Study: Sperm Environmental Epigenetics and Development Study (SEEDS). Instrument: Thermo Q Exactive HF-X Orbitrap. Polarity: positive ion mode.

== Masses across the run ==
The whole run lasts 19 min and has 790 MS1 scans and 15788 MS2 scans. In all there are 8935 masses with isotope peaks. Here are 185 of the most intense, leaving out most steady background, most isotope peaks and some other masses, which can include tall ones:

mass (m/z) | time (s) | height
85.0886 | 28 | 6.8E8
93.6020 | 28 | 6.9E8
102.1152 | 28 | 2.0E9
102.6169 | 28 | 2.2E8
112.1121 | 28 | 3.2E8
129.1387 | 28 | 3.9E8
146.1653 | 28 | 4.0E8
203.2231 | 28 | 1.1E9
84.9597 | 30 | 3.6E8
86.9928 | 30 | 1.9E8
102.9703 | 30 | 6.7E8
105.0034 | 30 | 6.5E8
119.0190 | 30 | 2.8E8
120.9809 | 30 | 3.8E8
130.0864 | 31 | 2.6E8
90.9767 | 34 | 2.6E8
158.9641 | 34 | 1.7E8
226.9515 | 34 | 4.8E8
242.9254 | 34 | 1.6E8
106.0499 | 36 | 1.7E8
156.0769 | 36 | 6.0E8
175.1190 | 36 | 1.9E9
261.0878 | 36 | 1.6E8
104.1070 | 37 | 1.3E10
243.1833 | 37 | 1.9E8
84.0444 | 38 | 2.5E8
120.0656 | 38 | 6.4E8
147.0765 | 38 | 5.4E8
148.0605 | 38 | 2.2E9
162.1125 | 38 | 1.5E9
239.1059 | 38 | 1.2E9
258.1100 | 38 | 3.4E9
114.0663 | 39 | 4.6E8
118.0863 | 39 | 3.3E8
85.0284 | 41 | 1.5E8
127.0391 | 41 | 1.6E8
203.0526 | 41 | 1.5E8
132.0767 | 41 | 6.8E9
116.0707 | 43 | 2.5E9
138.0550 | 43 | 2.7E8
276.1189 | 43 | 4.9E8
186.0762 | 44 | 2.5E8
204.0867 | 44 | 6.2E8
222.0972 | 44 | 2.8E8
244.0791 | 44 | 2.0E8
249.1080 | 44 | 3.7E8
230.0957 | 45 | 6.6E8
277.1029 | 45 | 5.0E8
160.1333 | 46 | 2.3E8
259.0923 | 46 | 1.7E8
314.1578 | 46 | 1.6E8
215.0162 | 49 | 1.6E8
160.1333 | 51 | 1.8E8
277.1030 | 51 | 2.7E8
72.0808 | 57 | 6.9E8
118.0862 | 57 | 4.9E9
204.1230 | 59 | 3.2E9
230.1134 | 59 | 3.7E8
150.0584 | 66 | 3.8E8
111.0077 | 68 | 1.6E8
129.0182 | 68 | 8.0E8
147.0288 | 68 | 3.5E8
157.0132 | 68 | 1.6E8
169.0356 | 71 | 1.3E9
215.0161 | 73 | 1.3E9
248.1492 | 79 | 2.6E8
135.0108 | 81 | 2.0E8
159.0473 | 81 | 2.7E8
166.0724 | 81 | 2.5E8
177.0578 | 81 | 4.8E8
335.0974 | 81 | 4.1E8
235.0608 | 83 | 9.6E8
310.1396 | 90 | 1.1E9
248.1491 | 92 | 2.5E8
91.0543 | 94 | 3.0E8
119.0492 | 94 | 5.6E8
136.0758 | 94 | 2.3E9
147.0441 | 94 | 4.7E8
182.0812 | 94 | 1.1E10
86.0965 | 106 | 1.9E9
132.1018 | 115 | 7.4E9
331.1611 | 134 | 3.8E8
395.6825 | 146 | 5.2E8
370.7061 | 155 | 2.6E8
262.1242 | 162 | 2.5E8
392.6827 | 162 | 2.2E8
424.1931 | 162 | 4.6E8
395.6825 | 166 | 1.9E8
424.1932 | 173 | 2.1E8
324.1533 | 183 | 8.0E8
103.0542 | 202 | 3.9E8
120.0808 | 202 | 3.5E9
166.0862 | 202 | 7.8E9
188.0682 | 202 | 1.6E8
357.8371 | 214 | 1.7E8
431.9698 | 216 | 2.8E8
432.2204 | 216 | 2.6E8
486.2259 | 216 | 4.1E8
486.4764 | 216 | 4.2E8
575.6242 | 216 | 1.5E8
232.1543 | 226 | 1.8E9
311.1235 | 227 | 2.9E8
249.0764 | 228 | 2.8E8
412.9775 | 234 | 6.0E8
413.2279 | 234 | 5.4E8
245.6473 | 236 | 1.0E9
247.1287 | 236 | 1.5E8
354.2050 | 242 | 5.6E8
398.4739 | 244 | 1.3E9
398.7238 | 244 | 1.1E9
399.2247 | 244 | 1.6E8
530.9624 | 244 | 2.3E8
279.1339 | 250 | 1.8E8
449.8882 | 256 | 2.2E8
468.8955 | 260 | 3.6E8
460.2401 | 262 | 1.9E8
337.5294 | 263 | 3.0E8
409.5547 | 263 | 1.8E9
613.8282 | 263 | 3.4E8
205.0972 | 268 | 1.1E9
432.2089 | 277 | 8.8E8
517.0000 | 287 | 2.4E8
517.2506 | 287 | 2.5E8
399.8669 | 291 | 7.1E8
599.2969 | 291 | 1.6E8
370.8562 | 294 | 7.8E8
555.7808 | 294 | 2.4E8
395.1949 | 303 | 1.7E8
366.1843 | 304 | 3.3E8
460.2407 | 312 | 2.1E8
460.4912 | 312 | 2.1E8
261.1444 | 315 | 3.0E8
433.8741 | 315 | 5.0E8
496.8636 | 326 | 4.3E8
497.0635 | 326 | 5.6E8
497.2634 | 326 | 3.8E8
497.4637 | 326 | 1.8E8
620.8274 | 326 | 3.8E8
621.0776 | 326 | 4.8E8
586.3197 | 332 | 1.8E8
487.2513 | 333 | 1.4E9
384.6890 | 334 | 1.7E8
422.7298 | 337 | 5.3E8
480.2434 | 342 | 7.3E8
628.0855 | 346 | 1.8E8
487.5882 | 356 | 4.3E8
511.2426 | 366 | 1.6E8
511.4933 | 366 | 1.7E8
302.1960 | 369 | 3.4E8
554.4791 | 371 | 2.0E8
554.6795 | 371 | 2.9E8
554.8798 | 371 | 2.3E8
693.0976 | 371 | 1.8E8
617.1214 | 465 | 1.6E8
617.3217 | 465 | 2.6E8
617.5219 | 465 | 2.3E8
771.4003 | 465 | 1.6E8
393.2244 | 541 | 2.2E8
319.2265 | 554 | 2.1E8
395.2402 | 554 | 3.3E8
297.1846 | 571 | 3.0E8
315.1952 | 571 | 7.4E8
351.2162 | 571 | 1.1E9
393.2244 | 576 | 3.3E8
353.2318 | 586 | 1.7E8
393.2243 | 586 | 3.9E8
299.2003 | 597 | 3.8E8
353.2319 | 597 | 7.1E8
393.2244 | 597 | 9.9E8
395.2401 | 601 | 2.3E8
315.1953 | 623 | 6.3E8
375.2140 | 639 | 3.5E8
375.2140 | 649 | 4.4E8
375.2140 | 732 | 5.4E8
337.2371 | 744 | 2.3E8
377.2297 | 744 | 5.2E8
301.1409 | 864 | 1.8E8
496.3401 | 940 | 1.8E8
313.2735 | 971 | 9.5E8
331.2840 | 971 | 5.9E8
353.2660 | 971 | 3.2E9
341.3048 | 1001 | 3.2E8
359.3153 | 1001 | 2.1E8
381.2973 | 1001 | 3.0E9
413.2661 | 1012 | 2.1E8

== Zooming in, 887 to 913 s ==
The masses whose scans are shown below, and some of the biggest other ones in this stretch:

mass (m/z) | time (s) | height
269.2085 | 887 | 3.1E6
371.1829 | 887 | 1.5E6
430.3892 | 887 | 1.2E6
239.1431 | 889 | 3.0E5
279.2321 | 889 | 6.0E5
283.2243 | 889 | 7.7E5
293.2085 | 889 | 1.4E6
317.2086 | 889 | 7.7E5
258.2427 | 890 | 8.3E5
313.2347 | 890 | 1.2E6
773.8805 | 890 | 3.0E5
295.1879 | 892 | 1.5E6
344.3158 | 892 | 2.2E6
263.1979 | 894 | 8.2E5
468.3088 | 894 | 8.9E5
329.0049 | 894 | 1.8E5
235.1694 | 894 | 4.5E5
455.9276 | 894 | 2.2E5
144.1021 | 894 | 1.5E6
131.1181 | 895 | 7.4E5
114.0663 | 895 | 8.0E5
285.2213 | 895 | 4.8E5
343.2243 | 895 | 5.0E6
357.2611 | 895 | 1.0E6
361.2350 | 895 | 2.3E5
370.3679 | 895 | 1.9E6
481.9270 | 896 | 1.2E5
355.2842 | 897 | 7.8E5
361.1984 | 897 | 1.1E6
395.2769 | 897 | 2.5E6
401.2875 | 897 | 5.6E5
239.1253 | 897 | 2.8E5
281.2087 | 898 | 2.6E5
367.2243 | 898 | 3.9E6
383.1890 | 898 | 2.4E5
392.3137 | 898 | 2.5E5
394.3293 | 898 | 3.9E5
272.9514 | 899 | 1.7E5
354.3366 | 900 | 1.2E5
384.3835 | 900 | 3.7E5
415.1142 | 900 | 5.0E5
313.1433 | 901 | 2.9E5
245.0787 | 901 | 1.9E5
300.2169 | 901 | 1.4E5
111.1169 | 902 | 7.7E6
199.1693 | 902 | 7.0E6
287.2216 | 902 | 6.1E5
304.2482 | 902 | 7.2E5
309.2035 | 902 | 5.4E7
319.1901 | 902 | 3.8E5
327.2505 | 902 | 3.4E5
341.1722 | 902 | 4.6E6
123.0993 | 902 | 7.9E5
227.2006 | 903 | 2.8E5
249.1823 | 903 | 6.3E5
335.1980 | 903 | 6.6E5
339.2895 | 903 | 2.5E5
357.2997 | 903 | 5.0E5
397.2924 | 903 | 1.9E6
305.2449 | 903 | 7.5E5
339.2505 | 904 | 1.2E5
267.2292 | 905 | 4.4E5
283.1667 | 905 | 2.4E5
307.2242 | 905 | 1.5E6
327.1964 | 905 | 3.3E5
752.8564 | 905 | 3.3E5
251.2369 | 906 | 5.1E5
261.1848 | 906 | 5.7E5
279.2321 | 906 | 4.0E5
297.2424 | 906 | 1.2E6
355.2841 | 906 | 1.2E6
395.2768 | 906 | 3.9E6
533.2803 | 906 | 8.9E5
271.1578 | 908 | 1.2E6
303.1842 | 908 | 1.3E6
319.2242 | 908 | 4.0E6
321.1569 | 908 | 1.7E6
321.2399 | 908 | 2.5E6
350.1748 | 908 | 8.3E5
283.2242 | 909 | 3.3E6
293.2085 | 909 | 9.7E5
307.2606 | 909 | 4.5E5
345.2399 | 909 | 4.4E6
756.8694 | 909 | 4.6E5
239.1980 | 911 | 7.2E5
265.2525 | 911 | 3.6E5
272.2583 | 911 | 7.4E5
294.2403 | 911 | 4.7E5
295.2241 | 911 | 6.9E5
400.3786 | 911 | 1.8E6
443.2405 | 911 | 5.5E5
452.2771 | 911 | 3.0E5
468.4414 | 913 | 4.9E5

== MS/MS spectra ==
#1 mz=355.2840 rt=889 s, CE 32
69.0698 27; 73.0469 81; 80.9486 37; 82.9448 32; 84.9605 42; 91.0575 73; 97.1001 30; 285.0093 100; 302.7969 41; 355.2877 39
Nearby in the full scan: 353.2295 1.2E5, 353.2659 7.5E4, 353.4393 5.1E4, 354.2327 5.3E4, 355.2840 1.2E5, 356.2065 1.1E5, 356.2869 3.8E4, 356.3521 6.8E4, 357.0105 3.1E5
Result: Likely siloxane background ion.

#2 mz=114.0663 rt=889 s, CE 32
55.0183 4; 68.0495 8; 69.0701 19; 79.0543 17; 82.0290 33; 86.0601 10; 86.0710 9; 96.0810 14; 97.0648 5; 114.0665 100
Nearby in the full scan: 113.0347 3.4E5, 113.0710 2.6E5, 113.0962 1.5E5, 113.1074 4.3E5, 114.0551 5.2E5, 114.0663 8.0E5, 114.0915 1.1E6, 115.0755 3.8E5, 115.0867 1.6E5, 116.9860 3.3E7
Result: Composition C4H8N3O+; not identified further. The spectrum may be mixed.

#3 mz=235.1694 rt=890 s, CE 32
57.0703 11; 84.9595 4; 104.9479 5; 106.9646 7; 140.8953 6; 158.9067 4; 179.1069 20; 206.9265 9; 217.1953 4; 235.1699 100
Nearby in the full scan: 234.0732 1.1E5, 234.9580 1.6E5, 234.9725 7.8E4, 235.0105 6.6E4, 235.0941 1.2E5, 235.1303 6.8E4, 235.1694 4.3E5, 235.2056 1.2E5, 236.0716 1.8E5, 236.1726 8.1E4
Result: Composition C15H23O2+; not identified further. The spectrum may be mixed.

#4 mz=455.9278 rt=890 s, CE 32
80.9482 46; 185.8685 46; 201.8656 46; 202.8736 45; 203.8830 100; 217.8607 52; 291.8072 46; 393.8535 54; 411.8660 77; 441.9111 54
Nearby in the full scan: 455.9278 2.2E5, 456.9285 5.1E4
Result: Likely inorganic or metal-containing ion.

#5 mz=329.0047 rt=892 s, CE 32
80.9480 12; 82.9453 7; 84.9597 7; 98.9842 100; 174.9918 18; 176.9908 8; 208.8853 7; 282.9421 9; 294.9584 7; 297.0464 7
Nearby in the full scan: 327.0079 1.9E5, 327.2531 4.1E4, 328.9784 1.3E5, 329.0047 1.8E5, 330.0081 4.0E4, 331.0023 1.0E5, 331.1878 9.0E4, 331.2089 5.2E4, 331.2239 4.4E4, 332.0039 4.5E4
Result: Likely inorganic or metal-containing ion.

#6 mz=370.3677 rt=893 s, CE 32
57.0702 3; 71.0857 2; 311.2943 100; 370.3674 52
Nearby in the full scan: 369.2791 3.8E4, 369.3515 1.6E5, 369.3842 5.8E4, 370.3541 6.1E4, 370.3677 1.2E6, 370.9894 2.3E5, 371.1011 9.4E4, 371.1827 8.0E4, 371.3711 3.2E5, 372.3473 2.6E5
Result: Likely Choline stearate, CCCCCCCCCCCCCCCCCC(=O)OCC[N+](C)(C)C or a close isomer (C23H48NO2, [M]+). Class: Organonitrogen compounds.
Fragment ions:
311.2943: C20H39O2+ loss of C3H9N
370.3674: C23H48NO2+ precursor

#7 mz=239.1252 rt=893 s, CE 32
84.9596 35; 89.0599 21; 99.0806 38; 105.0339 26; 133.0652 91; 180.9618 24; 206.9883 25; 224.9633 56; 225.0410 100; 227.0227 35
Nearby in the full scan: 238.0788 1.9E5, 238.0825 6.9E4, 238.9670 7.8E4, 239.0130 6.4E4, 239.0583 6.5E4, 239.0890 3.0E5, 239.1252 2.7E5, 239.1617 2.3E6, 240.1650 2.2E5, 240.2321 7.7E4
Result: Likely metal adduct ion. The spectrum may be mixed.

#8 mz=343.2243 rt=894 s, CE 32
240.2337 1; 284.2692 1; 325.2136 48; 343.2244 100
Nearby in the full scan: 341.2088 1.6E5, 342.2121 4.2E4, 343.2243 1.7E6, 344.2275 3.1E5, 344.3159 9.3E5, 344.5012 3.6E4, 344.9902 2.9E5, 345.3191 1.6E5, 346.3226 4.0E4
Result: Ion formula probably C20H32NaO3+.
Fragment ions:
325.2136: C20H30NaO2+ loss of H2O
343.2244: C20H32NaO3+ precursor
Ranked candidates for C20H32O3 [M+Na]+:
Isonerylgeraniol-18-oic acid, CC(C)=CCCC(=CCCC(C)=CCCC(C)=CCO)C(=O)O (0.04)
CC(C)=CCCC(=CCCC(C=O)=CCCC(C)=CCO)CO (0.04)
omega-hydroxygeranylgeranic acid, CC(=CCCC(C)=CCCC(C)=CCCC(C)=CC(=O)O)CO (0.03)
none of these (0.89)

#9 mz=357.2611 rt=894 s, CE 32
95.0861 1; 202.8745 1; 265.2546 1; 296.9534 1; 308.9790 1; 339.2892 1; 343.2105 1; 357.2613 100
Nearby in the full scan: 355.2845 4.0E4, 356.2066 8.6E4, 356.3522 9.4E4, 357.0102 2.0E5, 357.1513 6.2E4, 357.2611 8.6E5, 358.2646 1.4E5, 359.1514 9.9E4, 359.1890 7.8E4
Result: Composition C18H38NaO5+; not identified further. Another ion of the same compound would help confirm this.

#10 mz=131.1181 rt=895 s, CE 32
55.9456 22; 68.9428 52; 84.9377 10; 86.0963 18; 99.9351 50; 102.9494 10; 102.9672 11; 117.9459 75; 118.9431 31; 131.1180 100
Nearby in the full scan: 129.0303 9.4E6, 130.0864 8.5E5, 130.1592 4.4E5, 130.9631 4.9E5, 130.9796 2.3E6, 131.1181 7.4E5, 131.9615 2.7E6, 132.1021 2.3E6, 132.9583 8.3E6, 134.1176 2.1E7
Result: Likely inorganic or metal-containing ion. The spectrum may be mixed.

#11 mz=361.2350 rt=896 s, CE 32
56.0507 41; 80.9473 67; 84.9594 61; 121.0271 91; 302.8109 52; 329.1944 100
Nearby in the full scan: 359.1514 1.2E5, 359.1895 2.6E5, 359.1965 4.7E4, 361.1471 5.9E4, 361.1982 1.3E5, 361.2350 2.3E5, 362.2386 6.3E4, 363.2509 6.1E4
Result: Composition C20H34NaO4+; not identified further. Another ion of the same compound would help confirm this.

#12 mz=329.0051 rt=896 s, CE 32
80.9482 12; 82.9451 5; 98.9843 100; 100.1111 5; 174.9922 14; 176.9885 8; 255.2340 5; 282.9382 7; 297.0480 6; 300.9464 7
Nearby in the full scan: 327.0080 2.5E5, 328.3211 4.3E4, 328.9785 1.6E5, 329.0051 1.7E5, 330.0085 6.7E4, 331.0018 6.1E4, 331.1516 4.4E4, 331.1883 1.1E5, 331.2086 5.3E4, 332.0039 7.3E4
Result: Likely inorganic or metal-containing ion. The spectrum may be mixed.

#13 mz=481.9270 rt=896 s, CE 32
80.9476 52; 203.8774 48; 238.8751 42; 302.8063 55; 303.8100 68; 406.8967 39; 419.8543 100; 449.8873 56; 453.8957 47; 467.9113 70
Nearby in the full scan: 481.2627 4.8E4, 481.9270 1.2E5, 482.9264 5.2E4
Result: Likely inorganic or metal-containing ion.

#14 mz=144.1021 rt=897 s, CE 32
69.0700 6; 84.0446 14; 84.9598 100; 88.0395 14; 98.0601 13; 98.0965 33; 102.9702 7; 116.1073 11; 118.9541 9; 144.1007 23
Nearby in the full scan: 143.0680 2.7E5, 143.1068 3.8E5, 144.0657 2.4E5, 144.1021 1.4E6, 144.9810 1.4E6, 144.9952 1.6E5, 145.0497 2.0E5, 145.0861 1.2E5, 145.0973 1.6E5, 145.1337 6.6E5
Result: Composition C7H14NO2+; not identified further.

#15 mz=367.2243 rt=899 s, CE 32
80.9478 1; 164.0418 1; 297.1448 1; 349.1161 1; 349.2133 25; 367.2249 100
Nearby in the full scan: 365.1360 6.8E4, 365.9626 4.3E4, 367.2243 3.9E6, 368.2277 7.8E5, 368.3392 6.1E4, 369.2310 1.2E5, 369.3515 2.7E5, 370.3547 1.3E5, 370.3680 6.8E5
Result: Ion formula probably C22H32NaO3+.
Fragment ions:
349.2133: C22H30NaO2+ loss of H2O
367.2249: C22H32NaO3+ precursor
Ranked candidates for C22H32O3 [M+Na]+:
anacardic acid diene, CCCC=CCC=CCCCCCCCc1cccc(O)c1C(=O)O (0.18)
C=C(C)C1CCC(C)=CC1c1c(O)cc(CCCCC)c(CO)c1O (0.03)
none of these (0.79)

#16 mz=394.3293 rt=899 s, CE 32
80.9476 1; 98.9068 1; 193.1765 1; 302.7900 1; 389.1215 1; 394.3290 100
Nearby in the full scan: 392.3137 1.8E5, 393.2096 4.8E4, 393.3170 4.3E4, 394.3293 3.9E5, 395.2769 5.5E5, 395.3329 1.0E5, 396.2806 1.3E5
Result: Composition C22H45NNaO3+; not identified further. Another ion of the same compound would help confirm this.

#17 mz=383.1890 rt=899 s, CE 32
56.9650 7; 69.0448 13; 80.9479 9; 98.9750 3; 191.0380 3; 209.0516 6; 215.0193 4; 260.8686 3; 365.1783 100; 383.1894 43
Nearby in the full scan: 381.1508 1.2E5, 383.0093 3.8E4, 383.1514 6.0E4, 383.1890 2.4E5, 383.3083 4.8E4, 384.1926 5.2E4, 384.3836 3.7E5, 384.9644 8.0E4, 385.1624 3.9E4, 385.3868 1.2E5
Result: Losses from the precursor: H2O to 365.1783. Fragments with one fitting formula: 69.0448 C3H5N2+.

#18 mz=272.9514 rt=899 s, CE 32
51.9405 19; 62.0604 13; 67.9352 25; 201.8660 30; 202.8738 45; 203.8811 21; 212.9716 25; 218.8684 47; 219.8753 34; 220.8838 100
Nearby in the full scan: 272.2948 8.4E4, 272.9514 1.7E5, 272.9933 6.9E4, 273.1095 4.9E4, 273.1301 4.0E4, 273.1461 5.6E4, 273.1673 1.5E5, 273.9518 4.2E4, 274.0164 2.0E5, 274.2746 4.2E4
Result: Likely inorganic or metal-containing ion. The spectrum may be mixed.

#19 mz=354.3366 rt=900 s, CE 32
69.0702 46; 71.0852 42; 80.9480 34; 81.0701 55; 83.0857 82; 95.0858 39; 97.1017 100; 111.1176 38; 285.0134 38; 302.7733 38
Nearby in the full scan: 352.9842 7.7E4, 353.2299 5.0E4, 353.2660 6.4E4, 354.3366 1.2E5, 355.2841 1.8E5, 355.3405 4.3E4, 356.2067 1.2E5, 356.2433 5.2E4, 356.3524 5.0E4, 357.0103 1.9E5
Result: Composition C22H44NO2+; not identified further.
Fragment ions:
69.0702: C5H9+
71.0852: C5H11+
81.0701: C6H9+
83.0857: C6H11+
95.0858: C7H11+
97.1017: C7H13+
111.1176: C8H15+

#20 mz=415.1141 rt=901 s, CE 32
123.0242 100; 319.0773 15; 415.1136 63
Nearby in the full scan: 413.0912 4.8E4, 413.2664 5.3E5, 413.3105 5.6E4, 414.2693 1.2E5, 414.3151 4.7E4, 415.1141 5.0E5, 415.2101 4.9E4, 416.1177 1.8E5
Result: Likely formula C26H16F2O3 ([M+H]+, ion C26H17F2O3+). Class: Benzene and substituted derivatives.
Fragment ions:
123.0242: C7H4FO+
319.0773: C20H12FO3+ loss of C6H5F
415.1136: C26H17F2O3+ precursor
Ranked candidates for C26H16F2O3 [M+H]+:
O=C(c1ccc(F)cc1)c1ccc(Oc2ccc(C(=O)c3ccc(F)cc3)cc2)cc1 (0.46)
O=C(c1ccc(Oc2ccc(C(=O)c3ccccc3F)cc2)cc1)c1ccccc1F (0.07)
O=C(c1ccc(Oc2ccc(C(=O)c3cccc(F)c3)cc2)cc1)c1cccc(F)c1 (0.06)
none of these (0.41)

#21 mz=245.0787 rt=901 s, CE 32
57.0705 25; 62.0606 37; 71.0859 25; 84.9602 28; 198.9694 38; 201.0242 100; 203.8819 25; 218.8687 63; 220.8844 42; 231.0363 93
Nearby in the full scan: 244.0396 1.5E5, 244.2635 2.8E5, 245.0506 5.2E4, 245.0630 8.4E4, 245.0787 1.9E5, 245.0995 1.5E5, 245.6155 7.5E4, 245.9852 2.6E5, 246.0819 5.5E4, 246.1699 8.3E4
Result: Fragments with one fitting formula: 71.0859 C5H11+, 62.0606 C2H8NO+, 57.0705 C4H9+. The spectrum may be mixed.

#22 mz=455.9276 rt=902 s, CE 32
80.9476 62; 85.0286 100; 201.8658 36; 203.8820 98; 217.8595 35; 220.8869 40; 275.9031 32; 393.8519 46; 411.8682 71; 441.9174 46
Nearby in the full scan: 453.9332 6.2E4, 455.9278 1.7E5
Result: Likely inorganic or metal-containing ion.

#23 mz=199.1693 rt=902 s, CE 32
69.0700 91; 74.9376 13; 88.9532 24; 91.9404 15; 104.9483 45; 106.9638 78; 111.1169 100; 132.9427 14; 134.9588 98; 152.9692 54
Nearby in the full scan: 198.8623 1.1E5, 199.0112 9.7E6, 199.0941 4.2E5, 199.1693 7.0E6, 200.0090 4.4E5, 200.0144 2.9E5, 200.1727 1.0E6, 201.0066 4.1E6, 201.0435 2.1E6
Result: Ion formula probably C12H23O2+. Some main peaks are unassigned, so the spectrum may be mixed. The spectrum may be mixed.

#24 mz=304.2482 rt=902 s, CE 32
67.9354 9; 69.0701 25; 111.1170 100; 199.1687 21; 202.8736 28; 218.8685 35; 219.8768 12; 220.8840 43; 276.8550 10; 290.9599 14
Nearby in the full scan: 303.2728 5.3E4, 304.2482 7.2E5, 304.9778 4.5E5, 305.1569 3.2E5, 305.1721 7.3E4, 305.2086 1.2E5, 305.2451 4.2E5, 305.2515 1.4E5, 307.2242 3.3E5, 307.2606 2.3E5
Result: Likely 2,2,4-Trimethyl-1,3-pentadienol diisobutyrate, CC(C)C(=O)OCC(C)(C)C(OC(=O)C(C)C)C(C)C (C16H30O4, [M+NH4]+). Class: Carboxylic acids and derivatives.
Fragment ions:
69.0701: C5H9+
111.1170: C8H15+
199.1687: C12H23O2+
Ranked candidates for C16H30O4 [M+NH4]+:
2,2,4-Trimethyl-1,3-pentadienol diisobutyrate, CC(C)C(=O)OCC(C)(C)C(OC(=O)C(C)C)C(C)C (0.72)
2,4,4-trimethylpentane-1,3-diyl bis(2-methylpropanoate), CC(C)C(=O)OCC(C)C(OC(=O)C(C)C)C(C)(C)C (0.05)
(3-butanoyloxy-2,2,4-trimethylpentyl) butanoate, CCCC(=O)OCC(C)(C)C(OC(=O)CCC)C(C)C (0.05)
none of these (0.18)

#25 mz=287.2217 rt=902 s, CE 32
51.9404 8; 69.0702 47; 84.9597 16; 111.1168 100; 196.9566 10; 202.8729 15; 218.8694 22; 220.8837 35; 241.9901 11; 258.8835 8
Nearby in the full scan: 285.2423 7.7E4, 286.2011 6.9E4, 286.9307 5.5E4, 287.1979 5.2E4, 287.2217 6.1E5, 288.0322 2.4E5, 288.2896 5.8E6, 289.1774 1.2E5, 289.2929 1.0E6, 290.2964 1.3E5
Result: Appears at about the same time as scan 24, and the two masses fit one molecule, C16H30O4, as [M+NH4]+ there and [M+H]+ here. Likely 2,2,4-Trimethyl-1,3-pentadienol diisobutyrate, CC(C)C(=O)OCC(C)(C)C(OC(=O)C(C)C)C(C)C (C16H30O4, [M+H]+).
Fragment ions:
69.0702: C5H9+
111.1168: C8H15+
Ranked candidates for C16H30O4 [M+H]+:
2,2,4-Trimethyl-1,3-pentadienol diisobutyrate, CC(C)C(=O)OCC(C)(C)C(OC(=O)C(C)C)C(C)C (0.80)
2,4,4-trimethylpentane-1,3-diyl bis(2-methylpropanoate), CC(C)C(=O)OCC(C)C(OC(=O)C(C)C)C(C)(C)C (0.04)
none of these (0.16)

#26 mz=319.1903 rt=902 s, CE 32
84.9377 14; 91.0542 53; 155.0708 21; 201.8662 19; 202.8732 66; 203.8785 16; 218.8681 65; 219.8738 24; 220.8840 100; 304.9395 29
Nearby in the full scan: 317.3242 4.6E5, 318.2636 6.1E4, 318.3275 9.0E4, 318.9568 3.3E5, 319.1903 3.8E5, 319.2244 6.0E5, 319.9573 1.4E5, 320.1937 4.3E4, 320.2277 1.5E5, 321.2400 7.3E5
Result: Ion formula probably C19H27O4+. The spectrum may be mixed.

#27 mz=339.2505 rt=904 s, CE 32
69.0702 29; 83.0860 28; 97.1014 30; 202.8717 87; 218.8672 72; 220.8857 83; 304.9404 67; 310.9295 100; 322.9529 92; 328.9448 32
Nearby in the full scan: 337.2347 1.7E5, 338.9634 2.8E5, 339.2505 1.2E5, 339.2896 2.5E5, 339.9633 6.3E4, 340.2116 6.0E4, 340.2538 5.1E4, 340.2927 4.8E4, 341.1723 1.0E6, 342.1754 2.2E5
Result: Ion formula probably C18H36NaO4+. Possibly formed in the source. Some main peaks are unassigned, so the spectrum may be mixed. The spectrum may be mixed.

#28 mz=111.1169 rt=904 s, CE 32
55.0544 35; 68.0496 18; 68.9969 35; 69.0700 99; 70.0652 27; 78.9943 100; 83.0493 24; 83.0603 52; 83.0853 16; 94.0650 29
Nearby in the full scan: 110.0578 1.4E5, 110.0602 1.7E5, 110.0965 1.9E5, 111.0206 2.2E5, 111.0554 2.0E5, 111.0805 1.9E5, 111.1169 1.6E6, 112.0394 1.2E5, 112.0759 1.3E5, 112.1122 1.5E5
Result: Losses from the precursor: C2H4 to 83.0853, C3H6 to 69.0700, C4H8 to 55.0544. Fragments with one fitting formula: 83.0853 C6H11+, 69.0700 C5H9+, 55.0544 C4H7+.

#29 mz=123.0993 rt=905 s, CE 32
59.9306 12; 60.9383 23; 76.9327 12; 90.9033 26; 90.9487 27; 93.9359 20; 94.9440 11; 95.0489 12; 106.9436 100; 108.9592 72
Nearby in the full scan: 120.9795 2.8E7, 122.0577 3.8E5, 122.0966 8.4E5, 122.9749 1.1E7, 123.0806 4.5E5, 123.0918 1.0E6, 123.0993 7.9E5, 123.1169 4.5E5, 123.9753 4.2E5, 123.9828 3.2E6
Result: Unknown. The spectrum may be mixed.

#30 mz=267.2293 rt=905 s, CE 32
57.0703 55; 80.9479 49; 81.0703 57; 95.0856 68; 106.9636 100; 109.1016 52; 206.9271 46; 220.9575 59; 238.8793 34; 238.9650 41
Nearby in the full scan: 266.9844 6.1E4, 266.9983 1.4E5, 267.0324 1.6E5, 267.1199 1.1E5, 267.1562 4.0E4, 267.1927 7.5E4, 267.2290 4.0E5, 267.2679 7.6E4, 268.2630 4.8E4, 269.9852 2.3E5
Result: Fragments with one fitting formula: 57.0703 C4H9+. The spectrum may be mixed.

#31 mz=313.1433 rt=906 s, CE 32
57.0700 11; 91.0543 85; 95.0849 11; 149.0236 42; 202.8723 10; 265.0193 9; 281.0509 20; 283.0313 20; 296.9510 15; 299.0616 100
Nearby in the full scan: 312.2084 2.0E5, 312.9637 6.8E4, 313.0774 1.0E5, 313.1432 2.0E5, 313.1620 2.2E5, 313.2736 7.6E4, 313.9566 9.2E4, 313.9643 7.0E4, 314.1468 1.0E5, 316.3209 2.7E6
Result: Fragments with one fitting formula: 91.0543 C7H7+, 57.0700 C4H9+. The spectrum may be mixed.

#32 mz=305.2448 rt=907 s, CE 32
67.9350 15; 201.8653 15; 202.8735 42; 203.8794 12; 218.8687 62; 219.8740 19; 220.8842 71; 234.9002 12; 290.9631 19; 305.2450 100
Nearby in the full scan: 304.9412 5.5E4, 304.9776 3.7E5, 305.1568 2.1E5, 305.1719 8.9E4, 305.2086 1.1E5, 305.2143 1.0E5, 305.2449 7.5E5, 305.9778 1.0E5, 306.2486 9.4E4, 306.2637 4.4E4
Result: Composition C18H34NaO2+; not identified further. Another ion of the same compound would help confirm this. Some main peaks are unassigned, so the spectrum may be mixed. The spectrum may be mixed.

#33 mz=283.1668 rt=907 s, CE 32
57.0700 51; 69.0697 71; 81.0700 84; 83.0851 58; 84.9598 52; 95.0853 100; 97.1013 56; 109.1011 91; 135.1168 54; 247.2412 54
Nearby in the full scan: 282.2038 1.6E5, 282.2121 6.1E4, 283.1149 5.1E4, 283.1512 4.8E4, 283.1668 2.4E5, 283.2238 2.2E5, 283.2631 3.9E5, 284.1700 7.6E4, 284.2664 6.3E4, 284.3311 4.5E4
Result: Composition C17H24NaO2+; not identified further. Another ion of the same compound would help confirm this.
Fragment ions:
57.0700: C4H9+
69.0697: C5H9+
81.0700: C6H9+
83.0851: C6H11+
95.0853: C7H11+
97.1013: C7H13+
109.1011: C8H13+
135.1168: C10H15+

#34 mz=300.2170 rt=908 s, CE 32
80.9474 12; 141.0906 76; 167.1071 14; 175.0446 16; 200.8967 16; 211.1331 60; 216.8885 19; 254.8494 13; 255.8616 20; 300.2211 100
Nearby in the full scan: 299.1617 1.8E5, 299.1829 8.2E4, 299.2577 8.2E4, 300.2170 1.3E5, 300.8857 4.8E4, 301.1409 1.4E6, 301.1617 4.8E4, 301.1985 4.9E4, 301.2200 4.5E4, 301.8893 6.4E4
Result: Candidate ion formulas, none certain: C16H30NO4+ 0.51. If C16H30NO4+: assigned product ions: 211.1331 C12H19O3+, 167.1071 C10H15O2+, 141.0906 C8H13O2+.

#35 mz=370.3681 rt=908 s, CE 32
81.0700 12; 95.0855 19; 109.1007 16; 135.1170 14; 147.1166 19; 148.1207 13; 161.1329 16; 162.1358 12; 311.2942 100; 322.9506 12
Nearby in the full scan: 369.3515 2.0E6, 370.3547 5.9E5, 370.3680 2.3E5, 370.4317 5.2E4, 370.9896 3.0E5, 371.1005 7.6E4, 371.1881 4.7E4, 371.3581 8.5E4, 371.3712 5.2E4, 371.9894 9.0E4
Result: Losses from the precursor: C3H9N to 311.2942. Candidate ion formulas, none certain: C23H48NO2+ 0.82. If right, neutral C23H47NO2, [M+H]+. If C23H48NO2+: fragment formulas: 311.2942 C20H39O2+, 161.1329 C12H17+, 147.1166 C11H15+, 135.1170 C10H15+, 109.1007 C8H13+, 95.0855 C7H11+, 81.0700 C6H9+. The spectrum may be mixed.

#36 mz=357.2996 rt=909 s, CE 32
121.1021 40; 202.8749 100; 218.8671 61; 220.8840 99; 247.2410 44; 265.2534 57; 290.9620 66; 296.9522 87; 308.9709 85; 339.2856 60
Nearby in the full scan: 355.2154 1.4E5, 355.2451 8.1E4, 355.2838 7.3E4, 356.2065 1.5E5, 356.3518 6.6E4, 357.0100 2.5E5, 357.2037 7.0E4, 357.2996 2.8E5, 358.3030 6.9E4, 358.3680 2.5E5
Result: Ion formula probably C21H41O4+. Some main peaks are unassigned, so the spectrum may be mixed. The spectrum may be mixed.

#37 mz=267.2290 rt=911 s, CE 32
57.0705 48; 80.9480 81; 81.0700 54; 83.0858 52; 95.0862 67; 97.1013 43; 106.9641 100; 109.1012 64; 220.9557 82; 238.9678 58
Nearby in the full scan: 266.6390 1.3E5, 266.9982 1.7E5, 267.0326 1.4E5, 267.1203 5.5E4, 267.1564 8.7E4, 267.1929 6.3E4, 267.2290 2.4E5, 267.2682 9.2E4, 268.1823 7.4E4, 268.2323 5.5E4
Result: Fragments with one fitting formula: 57.0705 C4H9+. The spectrum may be mixed.

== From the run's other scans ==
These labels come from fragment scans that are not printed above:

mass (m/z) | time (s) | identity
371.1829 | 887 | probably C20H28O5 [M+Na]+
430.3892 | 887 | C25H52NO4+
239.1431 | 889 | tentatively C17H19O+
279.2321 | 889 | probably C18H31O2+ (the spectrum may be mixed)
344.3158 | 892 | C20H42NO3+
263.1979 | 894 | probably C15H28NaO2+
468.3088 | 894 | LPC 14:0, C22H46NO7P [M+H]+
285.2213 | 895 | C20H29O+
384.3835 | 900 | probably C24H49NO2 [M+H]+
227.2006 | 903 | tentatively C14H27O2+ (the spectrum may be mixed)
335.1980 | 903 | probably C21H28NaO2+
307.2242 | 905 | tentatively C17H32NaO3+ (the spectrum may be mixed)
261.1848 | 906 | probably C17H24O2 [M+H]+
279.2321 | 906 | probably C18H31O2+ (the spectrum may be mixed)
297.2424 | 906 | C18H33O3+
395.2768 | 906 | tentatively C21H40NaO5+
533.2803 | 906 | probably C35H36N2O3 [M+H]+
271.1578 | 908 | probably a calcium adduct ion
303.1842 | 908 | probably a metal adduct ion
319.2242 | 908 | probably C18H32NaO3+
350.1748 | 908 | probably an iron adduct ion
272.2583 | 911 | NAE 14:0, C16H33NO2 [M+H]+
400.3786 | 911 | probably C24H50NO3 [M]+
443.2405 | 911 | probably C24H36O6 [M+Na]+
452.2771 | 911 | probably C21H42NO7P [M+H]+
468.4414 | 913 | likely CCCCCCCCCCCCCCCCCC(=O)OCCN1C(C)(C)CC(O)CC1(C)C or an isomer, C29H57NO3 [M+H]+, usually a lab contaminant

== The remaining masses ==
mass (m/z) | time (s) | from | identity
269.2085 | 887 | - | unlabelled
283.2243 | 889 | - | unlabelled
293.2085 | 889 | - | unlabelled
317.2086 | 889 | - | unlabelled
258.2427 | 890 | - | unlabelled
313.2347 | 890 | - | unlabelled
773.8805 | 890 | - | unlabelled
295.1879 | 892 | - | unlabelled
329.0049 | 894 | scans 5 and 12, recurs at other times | probably an inorganic or metal-containing ion (perhaps background, or a peak's tail)
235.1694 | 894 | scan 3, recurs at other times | probably C15H23O2+ (the spectrum may be mixed) (perhaps background, or a peak's tail)
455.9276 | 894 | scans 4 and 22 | probably an inorganic or metal-containing ion
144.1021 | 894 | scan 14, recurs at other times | probably C7H14NO2+ (perhaps background, or a peak's tail)
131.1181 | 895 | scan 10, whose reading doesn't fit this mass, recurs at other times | unlabelled (perhaps background, or a peak's tail)
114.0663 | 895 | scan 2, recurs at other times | probably C4H8N3O+ (the spectrum may be mixed) (perhaps background, or a peak's tail)
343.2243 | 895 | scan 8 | tentatively C20H32NaO3+
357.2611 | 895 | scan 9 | probably C18H38NaO5+
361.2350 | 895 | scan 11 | probably C20H34NaO4+
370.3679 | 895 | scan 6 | likely Choline stearate or an isomer, C23H48NO2 [M]+
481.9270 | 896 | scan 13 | probably an inorganic or metal-containing ion
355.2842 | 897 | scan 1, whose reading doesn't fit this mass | unlabelled
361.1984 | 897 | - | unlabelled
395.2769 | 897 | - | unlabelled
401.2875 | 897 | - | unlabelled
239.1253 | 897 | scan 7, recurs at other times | probably a metal adduct ion (perhaps background, or a peak's tail)
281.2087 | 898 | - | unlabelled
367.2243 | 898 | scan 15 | tentatively C22H32NaO3+
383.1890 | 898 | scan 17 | unlabelled
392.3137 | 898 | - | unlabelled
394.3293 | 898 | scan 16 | probably C22H45NNaO3+
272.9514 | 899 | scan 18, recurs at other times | probably an inorganic or metal-containing ion (perhaps background, or a peak's tail)
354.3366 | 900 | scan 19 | C22H44NO2+
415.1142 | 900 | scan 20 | probably C26H16F2O3 [M+H]+
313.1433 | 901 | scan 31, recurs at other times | unlabelled (perhaps background, or a peak's tail)
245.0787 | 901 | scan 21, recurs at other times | unlabelled (perhaps background, or a peak's tail)
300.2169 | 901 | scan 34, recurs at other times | unlabelled (perhaps background, or a peak's tail)
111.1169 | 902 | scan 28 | unlabelled
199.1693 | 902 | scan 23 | tentatively C12H23O2+ (the spectrum may be mixed)
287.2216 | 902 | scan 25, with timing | probably [M+H]+ of the molecule that gives 304.2482 (C16H30O4), usually a lab contaminant
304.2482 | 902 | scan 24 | likely 2,2,4-Trimethyl-1,3-pentadienol diisobutyrate, C16H30O4 [M+NH4]+, usually a lab contaminant
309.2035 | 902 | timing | probably [M+Na]+ of the molecule that gives 304.2482 (C16H30O4), usually a lab contaminant
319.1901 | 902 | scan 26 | tentatively C19H27O4+ (the spectrum may be mixed)
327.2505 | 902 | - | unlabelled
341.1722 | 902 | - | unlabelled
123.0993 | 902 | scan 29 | unlabelled
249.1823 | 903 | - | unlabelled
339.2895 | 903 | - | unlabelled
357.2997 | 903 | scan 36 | tentatively C21H41O4+ (the spectrum may be mixed)
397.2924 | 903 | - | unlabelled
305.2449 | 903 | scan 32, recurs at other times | probably C18H34NaO2+ (the spectrum may be mixed) (perhaps background, or a peak's tail)
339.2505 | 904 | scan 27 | tentatively C18H36NaO4+ (the spectrum may be mixed)
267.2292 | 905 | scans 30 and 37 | unlabelled
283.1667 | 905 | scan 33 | probably C17H24NaO2+
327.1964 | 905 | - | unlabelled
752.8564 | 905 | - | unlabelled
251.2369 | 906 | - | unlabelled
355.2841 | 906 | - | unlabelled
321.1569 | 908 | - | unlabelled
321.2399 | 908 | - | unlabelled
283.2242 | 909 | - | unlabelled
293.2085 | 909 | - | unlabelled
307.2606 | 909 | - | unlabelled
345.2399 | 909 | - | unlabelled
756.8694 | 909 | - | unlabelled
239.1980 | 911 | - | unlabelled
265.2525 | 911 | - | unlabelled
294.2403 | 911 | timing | probably [M+Na]+ of the molecule that gives 272.2583 (NAE 14:0)
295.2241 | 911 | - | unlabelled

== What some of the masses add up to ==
- At 902 s, 3 masses probably come from one molecule, likely 2,2,4-Trimethyl-1,3-pentadienol diisobutyrate (C16H30O4), usually a lab contaminant: 304.2482 [M+NH4]+, 287.2216 [M+H]+ and 309.2035 [M+Na]+.
- At 911 s, 2 masses probably come from one molecule, NAE 14:0 (C16H33NO2): 272.2583 [M+H]+ and 294.2403 [M+Na]+.